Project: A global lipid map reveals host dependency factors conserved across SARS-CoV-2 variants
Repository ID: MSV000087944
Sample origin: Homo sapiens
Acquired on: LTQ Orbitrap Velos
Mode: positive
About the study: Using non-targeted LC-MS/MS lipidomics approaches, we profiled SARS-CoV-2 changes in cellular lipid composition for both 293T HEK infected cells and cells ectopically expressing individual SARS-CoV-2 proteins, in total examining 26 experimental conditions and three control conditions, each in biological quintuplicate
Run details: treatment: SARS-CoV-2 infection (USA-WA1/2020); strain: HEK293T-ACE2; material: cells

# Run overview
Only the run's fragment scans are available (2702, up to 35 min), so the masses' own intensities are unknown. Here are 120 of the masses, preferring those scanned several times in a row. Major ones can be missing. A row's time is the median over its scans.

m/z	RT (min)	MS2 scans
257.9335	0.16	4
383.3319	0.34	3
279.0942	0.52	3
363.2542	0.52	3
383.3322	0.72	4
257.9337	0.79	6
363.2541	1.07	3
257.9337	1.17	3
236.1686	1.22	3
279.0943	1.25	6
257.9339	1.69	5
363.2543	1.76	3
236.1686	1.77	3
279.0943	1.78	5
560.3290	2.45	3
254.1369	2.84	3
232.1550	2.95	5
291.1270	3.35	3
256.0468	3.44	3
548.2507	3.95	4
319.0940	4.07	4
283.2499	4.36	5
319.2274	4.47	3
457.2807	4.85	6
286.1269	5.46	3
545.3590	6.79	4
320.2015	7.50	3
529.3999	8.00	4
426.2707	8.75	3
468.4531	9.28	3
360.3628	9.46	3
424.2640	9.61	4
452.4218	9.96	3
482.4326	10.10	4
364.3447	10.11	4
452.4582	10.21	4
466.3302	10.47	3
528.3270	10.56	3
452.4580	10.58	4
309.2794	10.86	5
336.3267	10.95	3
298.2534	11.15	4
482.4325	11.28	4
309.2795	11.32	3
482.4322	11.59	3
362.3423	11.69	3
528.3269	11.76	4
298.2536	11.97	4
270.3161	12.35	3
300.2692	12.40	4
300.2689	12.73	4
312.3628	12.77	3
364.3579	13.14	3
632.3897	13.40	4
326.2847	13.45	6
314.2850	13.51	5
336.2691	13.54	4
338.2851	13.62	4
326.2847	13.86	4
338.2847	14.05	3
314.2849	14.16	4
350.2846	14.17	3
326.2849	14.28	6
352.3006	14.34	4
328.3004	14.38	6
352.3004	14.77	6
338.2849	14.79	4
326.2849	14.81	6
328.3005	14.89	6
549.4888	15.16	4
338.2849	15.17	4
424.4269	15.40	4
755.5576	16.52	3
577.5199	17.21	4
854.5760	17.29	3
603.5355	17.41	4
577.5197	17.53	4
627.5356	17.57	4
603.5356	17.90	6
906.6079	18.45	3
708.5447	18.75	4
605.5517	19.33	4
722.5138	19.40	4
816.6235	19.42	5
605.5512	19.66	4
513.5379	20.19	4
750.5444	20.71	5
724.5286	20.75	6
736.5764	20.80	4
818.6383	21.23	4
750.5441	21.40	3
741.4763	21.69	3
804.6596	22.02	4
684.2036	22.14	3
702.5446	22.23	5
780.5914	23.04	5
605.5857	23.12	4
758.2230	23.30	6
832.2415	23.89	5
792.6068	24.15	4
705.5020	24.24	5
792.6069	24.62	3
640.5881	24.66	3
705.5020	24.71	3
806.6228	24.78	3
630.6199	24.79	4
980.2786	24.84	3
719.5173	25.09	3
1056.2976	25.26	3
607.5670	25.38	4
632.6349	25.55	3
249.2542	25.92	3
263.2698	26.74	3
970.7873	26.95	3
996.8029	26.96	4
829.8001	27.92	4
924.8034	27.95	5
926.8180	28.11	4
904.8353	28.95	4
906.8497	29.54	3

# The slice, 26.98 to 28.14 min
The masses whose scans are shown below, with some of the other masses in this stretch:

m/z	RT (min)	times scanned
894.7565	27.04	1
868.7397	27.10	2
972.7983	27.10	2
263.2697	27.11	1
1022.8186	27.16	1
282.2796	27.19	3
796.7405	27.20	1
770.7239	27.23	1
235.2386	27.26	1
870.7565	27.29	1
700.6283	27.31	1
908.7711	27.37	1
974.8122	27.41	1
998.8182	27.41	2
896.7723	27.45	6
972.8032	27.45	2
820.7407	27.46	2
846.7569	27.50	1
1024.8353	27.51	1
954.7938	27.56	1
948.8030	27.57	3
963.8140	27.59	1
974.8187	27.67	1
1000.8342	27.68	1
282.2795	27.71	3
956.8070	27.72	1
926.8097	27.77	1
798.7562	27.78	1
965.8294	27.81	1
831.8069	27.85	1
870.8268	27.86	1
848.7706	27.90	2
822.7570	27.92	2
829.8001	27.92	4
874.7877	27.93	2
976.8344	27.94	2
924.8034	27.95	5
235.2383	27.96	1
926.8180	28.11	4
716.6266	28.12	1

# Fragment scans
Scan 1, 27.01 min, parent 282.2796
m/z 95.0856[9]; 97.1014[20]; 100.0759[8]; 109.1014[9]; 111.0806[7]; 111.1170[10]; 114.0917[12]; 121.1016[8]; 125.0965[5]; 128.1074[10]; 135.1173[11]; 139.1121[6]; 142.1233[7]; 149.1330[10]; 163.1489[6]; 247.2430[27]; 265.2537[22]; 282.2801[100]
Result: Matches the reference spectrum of FA 18:1 amide: C18H35NO, ion [M+H]+.
Annotated peaks: 282.2801 = C18H36NO+ precursor | 265.2537 = C18H33O+ (loss of NH3) | 247.2430 = C18H31+ (loss of H2O + NH3) | 149.1330 = C11H17+ | 142.1233 = C8H16NO+ | 139.1121 = C9H15O+ | 135.1173 = C10H15+ | 128.1074 = C7H14NO+ | 125.0965 = C8H13O+ | 121.1016 = C9H13+ | 114.0917 = C6H12NO+ | 111.1170 = C8H15+ | 111.0806 = C7H11O+ | 109.1014 = C8H13+ | 100.0759 = C5H10NO+ | 97.1014 = C7H13+ | 95.0856 = C7H11+

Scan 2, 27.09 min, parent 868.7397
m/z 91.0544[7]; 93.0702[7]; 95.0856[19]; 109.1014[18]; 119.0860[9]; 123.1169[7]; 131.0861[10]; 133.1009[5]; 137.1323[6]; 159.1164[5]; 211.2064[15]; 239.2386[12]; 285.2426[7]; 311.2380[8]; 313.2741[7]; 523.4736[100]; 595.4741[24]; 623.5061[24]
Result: [M+NH4]+ of TG 52:6, C55H94O6 (rule-based lipid annotation).
Annotated peaks: 623.5061 = C41H67O4+ | 595.4741 = C39H63O4+ | 523.4736 = C33H63O4+ | 313.2741 = C19H37O3+ | 311.2380 = C22H31O+ | 285.2426 = C17H33O3+ | 211.2064 = C14H27O+ | 159.1164 = C12H15+ | 137.1323 = C10H17+ | 133.1009 = C10H13+ | 131.0861 = C10H11+ | 123.1169 = C9H15+ | 119.0860 = C9H11+ | 109.1014 = C8H13+ | 95.0856 = C7H11+ | 93.0702 = C7H9+ | 91.0544 = C7H7+

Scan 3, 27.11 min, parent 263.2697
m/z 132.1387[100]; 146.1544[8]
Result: Ion formula probably C14H35N2O2+. This scan alone may not settle the call. Confidence 0.80.
Annotated peaks: 146.1544 = C8H20NO+ | 132.1387 = C7H18NO+

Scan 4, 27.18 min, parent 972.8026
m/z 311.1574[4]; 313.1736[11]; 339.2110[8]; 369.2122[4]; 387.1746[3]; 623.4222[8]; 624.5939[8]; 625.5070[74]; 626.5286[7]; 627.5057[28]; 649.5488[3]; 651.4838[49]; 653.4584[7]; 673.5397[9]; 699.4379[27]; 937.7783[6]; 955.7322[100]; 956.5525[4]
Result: Ion formula probably C63H106NO6+.

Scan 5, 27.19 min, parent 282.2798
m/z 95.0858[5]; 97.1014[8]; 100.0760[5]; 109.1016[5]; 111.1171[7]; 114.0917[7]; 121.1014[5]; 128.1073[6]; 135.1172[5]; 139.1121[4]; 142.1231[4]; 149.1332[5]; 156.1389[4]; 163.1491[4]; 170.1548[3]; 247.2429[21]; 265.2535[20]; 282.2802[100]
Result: A weak lead: FA 18:1 amide, C18H35NO, [M+H]+. Confidence 0.61.
Annotated peaks: 282.2802 = C18H36NO+ precursor | 265.2535 = C18H33O+ (loss of NH3) | 247.2429 = C18H31+ (loss of H2O + NH3) | 170.1548 = C10H20NO+ | 156.1389 = C9H18NO+ | 149.1332 = C11H17+ | 142.1231 = C8H16NO+ | 139.1121 = C9H15O+ | 135.1172 = C10H15+ | 128.1073 = C7H14NO+ | 121.1014 = C9H13+ | 114.0917 = C6H12NO+ | 111.1171 = C8H15+ | 109.1016 = C8H13+ | 100.0760 = C5H10NO+ | 97.1014 = C7H13+ | 95.0858 = C7H11+

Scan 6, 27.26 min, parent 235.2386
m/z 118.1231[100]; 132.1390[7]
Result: Ion formula probably C12H31N2O2+. Confidence 0.72.
Annotated peaks: 132.1390 = C7H18NO+ | 118.1231 = C6H16NO+

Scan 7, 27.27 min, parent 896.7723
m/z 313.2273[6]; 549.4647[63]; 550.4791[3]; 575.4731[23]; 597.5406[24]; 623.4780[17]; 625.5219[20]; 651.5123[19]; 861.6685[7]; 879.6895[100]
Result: Ion formula probably C57H102NO6+. Some main peaks are unassigned, so the spectrum may be mixed.

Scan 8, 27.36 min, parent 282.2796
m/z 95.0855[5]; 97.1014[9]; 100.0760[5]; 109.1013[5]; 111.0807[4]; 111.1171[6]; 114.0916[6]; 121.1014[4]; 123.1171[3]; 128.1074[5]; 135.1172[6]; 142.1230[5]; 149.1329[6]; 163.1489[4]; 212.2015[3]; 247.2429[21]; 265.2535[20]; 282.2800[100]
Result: A weak lead: FA 18:1 amide, C18H35NO, [M+H]+. Confidence 0.61.
Annotated peaks: 282.2800 = C18H36NO+ precursor | 265.2535 = C18H33O+ (loss of NH3) | 247.2429 = C18H31+ (loss of H2O + NH3) | 212.2015 = C13H26NO+ (loss of C5H10) | 149.1329 = C11H17+ | 142.1230 = C8H16NO+ | 135.1172 = C10H15+ | 128.1074 = C7H14NO+ | 123.1171 = C9H15+ | 121.1014 = C9H13+ | 114.0916 = C6H12NO+ | 111.1171 = C8H15+ | 111.0807 = C7H11O+ | 109.1013 = C8H13+ | 100.0760 = C5H10NO+ | 97.1014 = C7H13+ | 95.0855 = C7H11+

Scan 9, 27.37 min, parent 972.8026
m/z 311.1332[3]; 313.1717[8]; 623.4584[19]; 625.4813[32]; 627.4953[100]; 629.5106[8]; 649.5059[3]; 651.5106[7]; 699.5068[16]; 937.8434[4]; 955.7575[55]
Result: Ion formula probably C63H106NO6+.

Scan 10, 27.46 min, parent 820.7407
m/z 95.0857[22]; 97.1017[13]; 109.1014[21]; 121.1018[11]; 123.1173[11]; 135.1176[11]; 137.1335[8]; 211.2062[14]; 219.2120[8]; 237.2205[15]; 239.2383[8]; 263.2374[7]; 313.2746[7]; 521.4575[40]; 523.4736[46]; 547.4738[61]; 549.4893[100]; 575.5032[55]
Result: [M+NH4]+ of TG 48:2, C51H94O6 (rule-based lipid annotation).
Annotated peaks: 575.5032 = C37H67O4+ | 549.4893 = C35H65O4+ | 547.4738 = C35H63O4+ | 523.4736 = C33H63O4+ | 521.4575 = C33H61O4+ | 313.2746 = C19H37O3+ | 263.2374 = C18H31O+ | 239.2383 = C16H31O+ | 219.2120 = C16H27+ | 211.2062 = C14H27O+ | 137.1335 = C10H17+ | 135.1176 = C10H15+ | 123.1173 = C9H15+ | 121.1018 = C9H13+ | 109.1014 = C8H13+ | 97.1017 = C7H13+ | 95.0857 = C7H11+

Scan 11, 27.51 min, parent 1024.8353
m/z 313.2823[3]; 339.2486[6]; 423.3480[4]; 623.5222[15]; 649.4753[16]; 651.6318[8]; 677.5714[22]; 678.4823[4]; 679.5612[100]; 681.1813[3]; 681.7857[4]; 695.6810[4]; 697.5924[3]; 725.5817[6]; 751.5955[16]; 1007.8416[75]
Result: Ion formula probably C67H110NO6+.

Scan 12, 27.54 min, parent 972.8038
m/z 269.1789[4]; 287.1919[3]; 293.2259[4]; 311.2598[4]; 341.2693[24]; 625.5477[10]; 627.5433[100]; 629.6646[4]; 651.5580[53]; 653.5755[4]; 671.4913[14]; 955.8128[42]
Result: Ion formula C63H106NO6+; adduct and structure open. Confidence 1.00.
Annotated peaks: 671.4913 = C44H65NO4+• | 651.5580 = C40H75O6+ | 341.2693 = C20H37O4+ | 311.2598 = C19H35O3+

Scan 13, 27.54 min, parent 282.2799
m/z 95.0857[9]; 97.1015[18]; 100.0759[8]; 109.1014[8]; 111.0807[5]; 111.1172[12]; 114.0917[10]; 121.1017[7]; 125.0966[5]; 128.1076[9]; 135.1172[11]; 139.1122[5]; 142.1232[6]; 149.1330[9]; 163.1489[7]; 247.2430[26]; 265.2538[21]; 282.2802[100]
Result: C18H35NO, seen as [M+H]+: FA 18:1 amide.
Annotated peaks: 282.2802 = C18H36NO+ precursor | 265.2538 = C18H33O+ (loss of NH3) | 247.2430 = C18H31+ (loss of H2O + NH3) | 149.1330 = C11H17+ | 142.1232 = C8H16NO+ | 139.1122 = C9H15O+ | 135.1172 = C10H15+ | 128.1076 = C7H14NO+ | 125.0966 = C8H13O+ | 121.1017 = C9H13+ | 114.0917 = C6H12NO+ | 111.1172 = C8H15+ | 111.0807 = C7H11O+ | 109.1014 = C8H13+ | 100.0759 = C5H10NO+ | 97.1015 = C7H13+ | 95.0857 = C7H11+

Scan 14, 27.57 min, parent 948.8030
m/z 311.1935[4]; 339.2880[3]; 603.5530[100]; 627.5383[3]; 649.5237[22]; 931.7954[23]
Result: Ion formula probably C61H106NO6+.
Annotated peaks: 603.5530 = C43H71O+

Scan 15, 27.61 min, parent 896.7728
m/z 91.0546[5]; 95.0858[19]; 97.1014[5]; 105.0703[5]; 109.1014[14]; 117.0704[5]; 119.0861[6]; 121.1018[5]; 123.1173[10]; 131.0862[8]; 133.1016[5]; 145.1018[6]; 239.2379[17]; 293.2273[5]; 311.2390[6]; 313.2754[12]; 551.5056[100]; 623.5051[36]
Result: triacylglycerol; TG 54:6; C57H98O6; [M+NH4]+.
Annotated peaks: 623.5051 = C41H67O4+ | 551.5056 = C35H67O4+ | 313.2754 = C19H37O3+ | 293.2273 = C22H29+ | 239.2379 = C16H31O+ | 145.1018 = C11H13+ | 133.1016 = C10H13+ | 131.0862 = C10H11+ | 123.1173 = C9H15+ | 121.1018 = C9H13+ | 119.0861 = C9H11+ | 117.0704 = C9H9+ | 109.1014 = C8H13+ | 105.0703 = C8H9+ | 97.1014 = C7H13+ | 95.0858 = C7H11+ | 91.0546 = C7H7+

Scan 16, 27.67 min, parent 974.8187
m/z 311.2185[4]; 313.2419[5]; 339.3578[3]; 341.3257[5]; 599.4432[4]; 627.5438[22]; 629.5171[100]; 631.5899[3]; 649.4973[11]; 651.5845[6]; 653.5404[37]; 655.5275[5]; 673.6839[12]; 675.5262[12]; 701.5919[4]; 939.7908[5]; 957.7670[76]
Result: Ion formula C63H108NO6+; adduct and structure open. Confidence 0.94. Likely class: Glycerolipids.
Annotated peaks: 675.5262 = C44H69NO4+• | 653.5404 = C42H71NO4+• | 629.5171 = C40H69O5+

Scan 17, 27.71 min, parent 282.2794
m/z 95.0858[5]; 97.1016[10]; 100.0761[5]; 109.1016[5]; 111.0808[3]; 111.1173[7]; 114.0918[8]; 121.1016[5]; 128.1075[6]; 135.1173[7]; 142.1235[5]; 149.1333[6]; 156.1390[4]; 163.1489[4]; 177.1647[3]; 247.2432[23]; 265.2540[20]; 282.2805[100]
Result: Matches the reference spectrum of FA 18:1 amide: C18H35NO, ion [M+H]+.
Annotated peaks: 282.2805 = C18H36NO+ precursor | 265.2540 = C18H33O+ (loss of NH3) | 247.2432 = C18H31+ (loss of H2O + NH3) | 156.1390 = C9H18NO+ | 149.1333 = C11H17+ | 142.1235 = C8H16NO+ | 135.1173 = C10H15+ | 128.1075 = C7H14NO+ | 121.1016 = C9H13+ | 114.0918 = C6H12NO+ | 111.1173 = C8H15+ | 111.0808 = C7H11O+ | 109.1016 = C8H13+ | 100.0761 = C5H10NO+ | 97.1016 = C7H13+ | 95.0858 = C7H11+

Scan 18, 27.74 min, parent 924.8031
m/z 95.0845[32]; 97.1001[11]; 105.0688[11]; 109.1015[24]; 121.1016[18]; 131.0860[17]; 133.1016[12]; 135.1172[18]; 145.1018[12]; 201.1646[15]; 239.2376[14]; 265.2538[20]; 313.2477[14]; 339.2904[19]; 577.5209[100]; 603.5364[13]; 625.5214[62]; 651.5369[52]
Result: Level 3: TG 56:6 | C59H102O6 | [M+NH4]+.
Annotated peaks: 651.5369 = C43H71O4+ | 625.5214 = C41H69O4+ | 603.5364 = C39H71O4+ | 577.5209 = C37H69O4+ | 339.2904 = C21H39O3+ | 265.2538 = C18H33O+ | 239.2376 = C16H31O+ | 201.1646 = C15H21+ | 145.1018 = C11H13+ | 135.1172 = C10H15+ | 133.1016 = C10H13+ | 131.0860 = C10H11+ | 121.1016 = C9H13+ | 109.1015 = C8H13+

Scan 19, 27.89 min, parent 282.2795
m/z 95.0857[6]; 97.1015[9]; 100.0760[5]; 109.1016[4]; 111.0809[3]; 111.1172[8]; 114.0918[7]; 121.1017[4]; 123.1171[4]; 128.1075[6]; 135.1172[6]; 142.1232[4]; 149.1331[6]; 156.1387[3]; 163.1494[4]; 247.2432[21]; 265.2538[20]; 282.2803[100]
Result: [M+H]+ of FA 18:1 amide, C18H35NO; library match, given at the level the spectrum supports.
Annotated peaks: 282.2803 = C18H36NO+ precursor | 265.2538 = C18H33O+ (loss of NH3) | 247.2432 = C18H31+ (loss of H2O + NH3) | 156.1387 = C9H18NO+ | 149.1331 = C11H17+ | 142.1232 = C8H16NO+ | 135.1172 = C10H15+ | 128.1075 = C7H14NO+ | 123.1171 = C9H15+ | 121.1017 = C9H13+ | 114.0918 = C6H12NO+ | 111.1172 = C8H15+ | 111.0809 = C7H11O+ | 109.1016 = C8H13+ | 100.0760 = C5H10NO+ | 97.1015 = C7H13+ | 95.0857 = C7H11+

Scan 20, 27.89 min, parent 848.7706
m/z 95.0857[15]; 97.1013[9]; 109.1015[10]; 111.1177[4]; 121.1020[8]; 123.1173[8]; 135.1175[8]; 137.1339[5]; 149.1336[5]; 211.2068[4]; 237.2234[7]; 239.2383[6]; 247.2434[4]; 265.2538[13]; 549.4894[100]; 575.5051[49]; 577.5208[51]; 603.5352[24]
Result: Level 3: TG 50:2 | C53H98O6 | [M+NH4]+.
Annotated peaks: 603.5352 = C39H71O4+ | 577.5208 = C37H69O4+ | 575.5051 = C37H67O4+ | 549.4894 = C35H65O4+ | 265.2538 = C18H33O+ | 247.2434 = C18H31+ | 239.2383 = C16H31O+ | 149.1336 = C11H17+ | 135.1175 = C10H15+ | 123.1173 = C9H15+ | 121.1020 = C9H13+ | 111.1177 = C8H15+ | 109.1015 = C8H13+ | 97.1013 = C7H13+ | 95.0857 = C7H11+

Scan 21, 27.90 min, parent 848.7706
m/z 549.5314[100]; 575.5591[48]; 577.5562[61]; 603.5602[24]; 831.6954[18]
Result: Ion formula C53H102NO6+; adduct and structure open. This scan alone may not settle the call.

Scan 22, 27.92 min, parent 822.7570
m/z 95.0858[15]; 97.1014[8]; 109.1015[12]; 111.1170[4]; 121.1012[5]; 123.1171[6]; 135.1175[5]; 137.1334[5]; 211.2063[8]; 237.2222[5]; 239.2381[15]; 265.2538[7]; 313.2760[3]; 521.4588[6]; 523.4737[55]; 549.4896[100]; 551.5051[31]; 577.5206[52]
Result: Level 3: TG 48:1 | C51H96O6 | [M+NH4]+.
Annotated peaks: 577.5206 = C37H69O4+ | 551.5051 = C35H67O4+ | 549.4896 = C35H65O4+ | 523.4737 = C33H63O4+ | 521.4588 = C33H61O4+ | 265.2538 = C18H33O+ | 239.2381 = C16H31O+ | 237.2222 = C16H29O+ | 211.2063 = C14H27O+ | 137.1334 = C10H17+ | 135.1175 = C10H15+ | 123.1171 = C9H15+ | 121.1012 = C9H13+ | 109.1015 = C8H13+ | 97.1014 = C7H13+ | 95.0858 = C7H11+

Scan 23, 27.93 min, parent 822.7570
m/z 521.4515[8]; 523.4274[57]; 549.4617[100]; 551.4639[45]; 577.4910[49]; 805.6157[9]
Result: Ion formula probably C51H100NO6+. This scan alone may not settle the call. Some main peaks are unassigned, so the spectrum may be mixed.

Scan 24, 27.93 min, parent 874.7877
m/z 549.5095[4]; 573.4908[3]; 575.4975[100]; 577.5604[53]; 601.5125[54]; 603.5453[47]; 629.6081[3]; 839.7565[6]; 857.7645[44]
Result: Ion formula C55H104NO6+; adduct and structure open.

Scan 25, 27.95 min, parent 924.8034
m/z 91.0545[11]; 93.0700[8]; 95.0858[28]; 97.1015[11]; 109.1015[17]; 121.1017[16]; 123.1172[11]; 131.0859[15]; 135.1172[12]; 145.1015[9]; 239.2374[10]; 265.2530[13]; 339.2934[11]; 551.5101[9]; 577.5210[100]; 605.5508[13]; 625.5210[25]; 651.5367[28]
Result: [M+NH4]+ of TG 56:6, C59H102O6 (rule-based lipid annotation).
Annotated peaks: 651.5367 = C43H71O4+ | 625.5210 = C41H69O4+ | 605.5508 = C39H73O4+ | 577.5210 = C37H69O4+ | 339.2934 = C24H37N+• | 265.2530 = C18H33O+ | 239.2374 = C16H31O+ | 145.1015 = C11H13+ | 135.1172 = C10H15+ | 131.0859 = C10H11+ | 123.1172 = C9H15+ | 121.1017 = C9H13+ | 109.1015 = C8H13+ | 97.1015 = C7H13+ | 95.0858 = C7H11+ | 93.0700 = C7H9+ | 91.0545 = C7H7+

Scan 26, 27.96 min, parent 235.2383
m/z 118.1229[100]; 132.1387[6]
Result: Ion formula probably C12H31N2O2+. Confidence 0.76.
Annotated peaks: 132.1387 = C7H18NO+ | 118.1229 = C6H16NO+

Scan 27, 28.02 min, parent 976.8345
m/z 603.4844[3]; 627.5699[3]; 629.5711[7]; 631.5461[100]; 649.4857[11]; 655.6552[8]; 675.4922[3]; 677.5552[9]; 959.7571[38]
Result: Ion formula probably C63H110NO6+.
Annotated peaks: 649.4857 = C42H65O5+ | 631.5461 = C44H71O2+ | 629.5711 = C38H77O6+

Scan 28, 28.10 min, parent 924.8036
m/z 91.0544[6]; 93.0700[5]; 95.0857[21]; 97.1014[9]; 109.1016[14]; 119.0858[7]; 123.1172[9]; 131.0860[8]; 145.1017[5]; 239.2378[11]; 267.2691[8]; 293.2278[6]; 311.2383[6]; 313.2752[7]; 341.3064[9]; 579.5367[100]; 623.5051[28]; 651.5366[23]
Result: Lipid: TG 56:6 (C59H102O6, [M+NH4]+). Sum composition; the individual chains are not resolved.
Annotated peaks: 651.5366 = C43H71O4+ | 623.5051 = C41H67O4+ | 579.5367 = C37H71O4+ | 341.3064 = C21H41O3+ | 313.2752 = C19H37O3+ | 311.2383 = C22H31O+ | 293.2278 = C22H29+ | 267.2691 = C18H35O+ | 239.2378 = C16H31O+ | 145.1017 = C11H13+ | 131.0860 = C10H11+ | 123.1172 = C9H15+ | 119.0858 = C9H11+ | 109.1016 = C8H13+ | 97.1014 = C7H13+ | 95.0857 = C7H11+ | 93.0700 = C7H9+ | 91.0544 = C7H7+

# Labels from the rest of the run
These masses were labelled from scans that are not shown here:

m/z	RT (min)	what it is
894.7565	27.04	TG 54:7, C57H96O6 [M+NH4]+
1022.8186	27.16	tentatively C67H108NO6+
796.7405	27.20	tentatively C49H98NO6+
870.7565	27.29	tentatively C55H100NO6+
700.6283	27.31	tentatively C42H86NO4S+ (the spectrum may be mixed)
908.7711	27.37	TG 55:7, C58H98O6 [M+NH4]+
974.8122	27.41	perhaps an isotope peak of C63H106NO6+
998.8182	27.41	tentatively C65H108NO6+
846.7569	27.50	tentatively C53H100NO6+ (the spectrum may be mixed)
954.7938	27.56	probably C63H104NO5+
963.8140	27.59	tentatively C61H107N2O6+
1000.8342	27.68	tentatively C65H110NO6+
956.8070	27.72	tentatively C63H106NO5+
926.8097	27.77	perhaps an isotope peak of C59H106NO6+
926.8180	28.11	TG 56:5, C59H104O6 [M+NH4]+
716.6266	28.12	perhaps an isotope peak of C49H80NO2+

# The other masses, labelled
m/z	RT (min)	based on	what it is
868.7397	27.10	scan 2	TG 52:6, C55H94O6 [M+NH4]+
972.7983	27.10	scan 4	tentatively C63H106NO6+
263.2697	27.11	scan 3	tentatively C14H35N2O2+
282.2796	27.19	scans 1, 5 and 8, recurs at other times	putatively FA 18:1 amide, C18H35NO [M+H]+, usually a lab contaminant (perhaps background, or a peak's tail)
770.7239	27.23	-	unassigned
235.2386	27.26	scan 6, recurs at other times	tentatively C12H31N2O2+ (perhaps background, or a peak's tail)
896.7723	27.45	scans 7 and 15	TG 54:6, C57H98O6 [M+NH4]+
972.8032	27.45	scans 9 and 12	tentatively C63H106NO6+
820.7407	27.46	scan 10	TG 48:2, C51H94O6 [M+NH4]+
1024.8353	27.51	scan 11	tentatively C67H110NO6+
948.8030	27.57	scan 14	tentatively C61H106NO6+
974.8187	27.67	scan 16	C63H108NO6+
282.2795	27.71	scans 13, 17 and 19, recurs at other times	putatively FA 18:1 amide, C18H35NO [M+H]+, usually a lab contaminant (perhaps background, or a peak's tail)
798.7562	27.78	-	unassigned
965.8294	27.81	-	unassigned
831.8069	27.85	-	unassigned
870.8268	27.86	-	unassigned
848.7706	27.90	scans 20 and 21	TG 50:2, C53H98O6 [M+NH4]+
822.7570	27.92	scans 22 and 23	TG 48:1, C51H96O6 [M+NH4]+
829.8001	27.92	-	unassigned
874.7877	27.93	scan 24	probably C55H104NO6+
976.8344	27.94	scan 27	tentatively C63H110NO6+
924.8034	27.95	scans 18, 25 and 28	TG 56:6, C59H102O6 [M+NH4]+
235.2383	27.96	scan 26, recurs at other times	tentatively C12H31N2O2+ (perhaps background, or a peak's tail)